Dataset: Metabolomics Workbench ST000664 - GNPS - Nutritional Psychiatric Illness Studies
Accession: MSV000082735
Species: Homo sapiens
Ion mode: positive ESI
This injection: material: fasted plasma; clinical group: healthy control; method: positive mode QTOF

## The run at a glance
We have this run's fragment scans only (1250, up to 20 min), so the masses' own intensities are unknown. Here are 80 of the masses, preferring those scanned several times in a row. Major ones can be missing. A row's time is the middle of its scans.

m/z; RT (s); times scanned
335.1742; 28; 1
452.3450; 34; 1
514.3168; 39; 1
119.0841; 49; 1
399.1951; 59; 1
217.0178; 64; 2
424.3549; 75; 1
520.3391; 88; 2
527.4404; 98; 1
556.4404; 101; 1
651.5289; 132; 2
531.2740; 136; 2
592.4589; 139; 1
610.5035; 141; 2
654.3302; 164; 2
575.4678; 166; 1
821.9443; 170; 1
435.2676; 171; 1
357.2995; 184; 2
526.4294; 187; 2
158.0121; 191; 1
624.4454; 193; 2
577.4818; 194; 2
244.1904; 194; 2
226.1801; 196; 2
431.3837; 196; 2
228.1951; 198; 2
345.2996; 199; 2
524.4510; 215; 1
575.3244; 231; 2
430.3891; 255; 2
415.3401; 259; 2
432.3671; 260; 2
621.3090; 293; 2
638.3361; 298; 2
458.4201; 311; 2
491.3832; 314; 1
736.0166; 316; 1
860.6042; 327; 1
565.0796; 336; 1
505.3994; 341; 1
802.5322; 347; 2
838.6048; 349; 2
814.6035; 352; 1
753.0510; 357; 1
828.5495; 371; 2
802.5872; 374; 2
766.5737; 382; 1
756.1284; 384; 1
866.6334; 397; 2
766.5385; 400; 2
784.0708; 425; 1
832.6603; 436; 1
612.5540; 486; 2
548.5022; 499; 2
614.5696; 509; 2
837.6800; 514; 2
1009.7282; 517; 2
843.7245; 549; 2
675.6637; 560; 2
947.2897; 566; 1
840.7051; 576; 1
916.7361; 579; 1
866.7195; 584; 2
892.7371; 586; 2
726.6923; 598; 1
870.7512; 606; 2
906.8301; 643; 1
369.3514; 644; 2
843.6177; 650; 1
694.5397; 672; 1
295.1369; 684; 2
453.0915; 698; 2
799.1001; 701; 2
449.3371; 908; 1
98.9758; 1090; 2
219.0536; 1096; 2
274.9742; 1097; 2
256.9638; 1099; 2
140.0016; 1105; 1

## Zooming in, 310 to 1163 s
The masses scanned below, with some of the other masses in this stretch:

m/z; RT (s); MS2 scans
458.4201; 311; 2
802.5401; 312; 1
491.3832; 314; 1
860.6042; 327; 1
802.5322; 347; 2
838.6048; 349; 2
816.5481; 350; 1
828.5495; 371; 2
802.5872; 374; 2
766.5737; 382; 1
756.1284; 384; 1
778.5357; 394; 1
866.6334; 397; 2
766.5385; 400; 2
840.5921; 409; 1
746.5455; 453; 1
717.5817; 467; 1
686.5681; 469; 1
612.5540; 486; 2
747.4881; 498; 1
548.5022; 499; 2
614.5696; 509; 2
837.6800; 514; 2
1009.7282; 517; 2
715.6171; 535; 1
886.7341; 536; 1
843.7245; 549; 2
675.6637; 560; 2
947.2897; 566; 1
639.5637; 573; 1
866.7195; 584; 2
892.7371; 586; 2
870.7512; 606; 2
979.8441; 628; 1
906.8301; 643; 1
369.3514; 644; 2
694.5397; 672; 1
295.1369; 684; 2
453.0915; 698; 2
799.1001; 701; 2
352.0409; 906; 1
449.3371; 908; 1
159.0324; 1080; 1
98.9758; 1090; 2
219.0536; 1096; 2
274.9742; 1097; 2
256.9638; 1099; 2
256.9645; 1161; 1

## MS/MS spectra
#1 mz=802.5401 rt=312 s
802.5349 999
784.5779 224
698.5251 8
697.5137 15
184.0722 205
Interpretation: Tentative composition C46H77NO8P+. A better scan would help confirm this.

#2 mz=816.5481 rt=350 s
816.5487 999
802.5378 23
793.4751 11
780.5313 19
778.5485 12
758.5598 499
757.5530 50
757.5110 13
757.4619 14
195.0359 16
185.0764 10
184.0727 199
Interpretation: Tentative composition C47H79NO8P+.

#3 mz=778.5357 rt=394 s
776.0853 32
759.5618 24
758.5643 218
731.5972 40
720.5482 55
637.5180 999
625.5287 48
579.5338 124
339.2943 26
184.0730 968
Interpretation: Ion formula C44H77NO8P+; adduct and structure open.

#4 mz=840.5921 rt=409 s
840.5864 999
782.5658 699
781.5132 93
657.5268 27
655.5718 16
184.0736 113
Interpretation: Probably PC O-40:7, C48H84NO7P, as [M+Na]+. Confidence 0.80.
Fragment ions:
- 840.5864: precursor
- 782.5658: C48H79O6P+•
- 781.5132: C45H75NaO7P+ (C3H9N lost)

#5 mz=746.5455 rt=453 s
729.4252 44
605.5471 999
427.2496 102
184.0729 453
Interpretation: Tentative composition C44H77NO6P+.

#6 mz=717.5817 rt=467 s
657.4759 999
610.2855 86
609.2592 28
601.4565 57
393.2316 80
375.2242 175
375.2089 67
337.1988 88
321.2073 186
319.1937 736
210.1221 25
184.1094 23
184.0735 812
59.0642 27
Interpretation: Tentative composition C40H82N2O6P+. Confidence 0.72.
Fragment ions:
- 601.4565: C34H66O6P+
- 184.0735: C5H15NO4P+

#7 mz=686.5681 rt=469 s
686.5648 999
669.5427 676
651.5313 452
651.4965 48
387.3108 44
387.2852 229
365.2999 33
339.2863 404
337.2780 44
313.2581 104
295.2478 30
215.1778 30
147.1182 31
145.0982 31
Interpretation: Precursor loses NH3 to 669.5427, H2O + NH3 to 651.5313.

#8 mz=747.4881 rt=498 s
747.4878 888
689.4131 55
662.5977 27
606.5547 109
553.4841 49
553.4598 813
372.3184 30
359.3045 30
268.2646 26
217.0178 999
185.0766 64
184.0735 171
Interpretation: Ranked ion formulas (unconfirmed): C38H72N2O10P+, score 0.10.

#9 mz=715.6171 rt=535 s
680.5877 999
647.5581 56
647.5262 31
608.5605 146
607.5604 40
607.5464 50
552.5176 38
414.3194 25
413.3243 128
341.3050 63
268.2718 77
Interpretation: Tentative composition C44H84NaO5+. Another ion of the same compound would help confirm this.

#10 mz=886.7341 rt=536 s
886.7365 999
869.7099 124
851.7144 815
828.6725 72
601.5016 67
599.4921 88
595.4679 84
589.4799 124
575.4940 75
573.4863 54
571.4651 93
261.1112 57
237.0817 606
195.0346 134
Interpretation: Tentative composition C55H98NO7+. What was isolated is the M+2 isotope of that ion.

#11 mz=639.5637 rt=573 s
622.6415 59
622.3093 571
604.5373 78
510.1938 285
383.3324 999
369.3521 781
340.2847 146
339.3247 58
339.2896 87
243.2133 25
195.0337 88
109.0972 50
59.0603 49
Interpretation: Ion C43H75O3+, likely [M+H]+ of C43H74O3; structure open. Confidence 0.73. Class: Steroids and steroid derivatives.
Fragment ions:
- 383.3324: C27H43O+
- 369.3521: C27H45+
- 339.3247: C22H43O2+
- 339.2896: C21H39O3+
Structure candidates for C43H74O3 [M+H]+, most likely first:
- CCCCCCCCCCCCCCCC(=O)OC1CCC2(C)C(=CC(=O)C3C2CCC2(C)C(C(C)CCCC(C)C)CCC32)C1 (in silico): 0.11
- CCCCCCCCCCCCCCCC(=O)OC1CCC2(C)C(CCC3=C4C(=O)CC(C(C)CCCC(C)C)C4(C)CCC32)C1: 0.06
- CCCCCCCCCCCCCCCC(=O)OC1CCC2(C)C(=CCC3C2CCC2(C)C(C(C)C(=O)CCC(C)C)CCC32)C1: 0.04
- other: 0.79

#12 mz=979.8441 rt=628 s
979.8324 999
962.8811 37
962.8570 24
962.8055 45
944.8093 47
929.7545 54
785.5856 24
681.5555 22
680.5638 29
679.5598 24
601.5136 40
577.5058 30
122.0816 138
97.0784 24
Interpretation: Tentative composition C62H111N2O6+. Another ion of the same compound would help confirm this. Confidence 0.78.
Fragment ions:
- 944.8093: C62H106NO5+ (H2O + NH3 lost)
- 681.5555: C43H73N2O4+
- 680.5638: C44H74NO4+
- 679.5598: C40H75N2O6+
- 601.5136: C34H69N2O6+
- 122.0816: C4H12NO3+

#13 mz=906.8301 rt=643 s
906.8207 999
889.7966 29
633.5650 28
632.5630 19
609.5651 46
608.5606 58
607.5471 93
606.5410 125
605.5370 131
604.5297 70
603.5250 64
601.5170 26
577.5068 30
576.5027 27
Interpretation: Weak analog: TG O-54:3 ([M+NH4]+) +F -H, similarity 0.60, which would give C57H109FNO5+.

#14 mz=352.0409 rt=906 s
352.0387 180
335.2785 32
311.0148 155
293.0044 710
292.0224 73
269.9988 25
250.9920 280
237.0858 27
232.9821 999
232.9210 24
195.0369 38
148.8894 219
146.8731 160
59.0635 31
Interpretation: Ranked ion formulas (unconfirmed): C14H14N3O4S2+, score 0.47; C13H10N3O9+, score 0.15.

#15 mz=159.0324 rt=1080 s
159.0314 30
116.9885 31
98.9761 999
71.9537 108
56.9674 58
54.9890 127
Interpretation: Reads as inorganic or metal-containing ion. Confidence 0.80.

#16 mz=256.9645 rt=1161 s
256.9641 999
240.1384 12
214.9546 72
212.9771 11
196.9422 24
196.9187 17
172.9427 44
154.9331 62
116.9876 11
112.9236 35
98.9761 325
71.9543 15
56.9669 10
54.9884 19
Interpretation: Reads as inorganic or metal-containing ion. Confidence 0.80.

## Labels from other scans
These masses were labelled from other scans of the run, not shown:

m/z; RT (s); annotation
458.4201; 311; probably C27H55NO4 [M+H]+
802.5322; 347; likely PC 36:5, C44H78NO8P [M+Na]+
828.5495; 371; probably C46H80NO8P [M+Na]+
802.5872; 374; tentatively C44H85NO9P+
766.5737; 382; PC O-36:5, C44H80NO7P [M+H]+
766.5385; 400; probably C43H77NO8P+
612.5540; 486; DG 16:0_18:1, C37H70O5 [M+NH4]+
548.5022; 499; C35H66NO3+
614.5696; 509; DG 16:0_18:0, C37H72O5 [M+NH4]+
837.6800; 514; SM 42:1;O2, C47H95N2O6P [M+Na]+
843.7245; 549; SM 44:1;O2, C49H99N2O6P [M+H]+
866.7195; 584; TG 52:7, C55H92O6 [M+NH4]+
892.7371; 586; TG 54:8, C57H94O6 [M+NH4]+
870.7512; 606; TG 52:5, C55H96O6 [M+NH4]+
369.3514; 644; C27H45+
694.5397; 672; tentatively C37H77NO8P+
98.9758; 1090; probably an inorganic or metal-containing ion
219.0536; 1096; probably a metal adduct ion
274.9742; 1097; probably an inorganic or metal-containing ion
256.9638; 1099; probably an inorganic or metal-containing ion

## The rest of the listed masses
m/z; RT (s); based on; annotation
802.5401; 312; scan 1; tentatively C46H77NO8P+
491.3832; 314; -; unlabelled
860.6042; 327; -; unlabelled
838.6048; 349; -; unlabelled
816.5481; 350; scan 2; tentatively C47H79NO8P+
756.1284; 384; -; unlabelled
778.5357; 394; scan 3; probably C44H77NO8P+
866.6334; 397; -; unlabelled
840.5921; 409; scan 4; likely PC O-40:7, C48H84NO7P [M+Na]+
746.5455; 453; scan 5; tentatively C44H77NO6P+
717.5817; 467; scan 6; tentatively C40H82N2O6P+
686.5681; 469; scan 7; unlabelled
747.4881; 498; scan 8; unlabelled
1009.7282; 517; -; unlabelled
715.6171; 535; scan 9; tentatively C44H84NaO5+
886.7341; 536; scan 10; perhaps an isotope peak of C55H98NO7+
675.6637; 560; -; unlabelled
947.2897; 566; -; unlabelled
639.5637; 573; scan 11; probably C43H74O3 [M+H]+
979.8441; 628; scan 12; tentatively C62H111N2O6+
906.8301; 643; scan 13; unlabelled
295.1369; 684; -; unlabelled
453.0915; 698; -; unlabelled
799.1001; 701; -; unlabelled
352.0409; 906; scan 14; unlabelled
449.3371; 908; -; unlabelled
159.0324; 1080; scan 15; probably an inorganic or metal-containing ion
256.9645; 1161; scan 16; probably an inorganic or metal-containing ion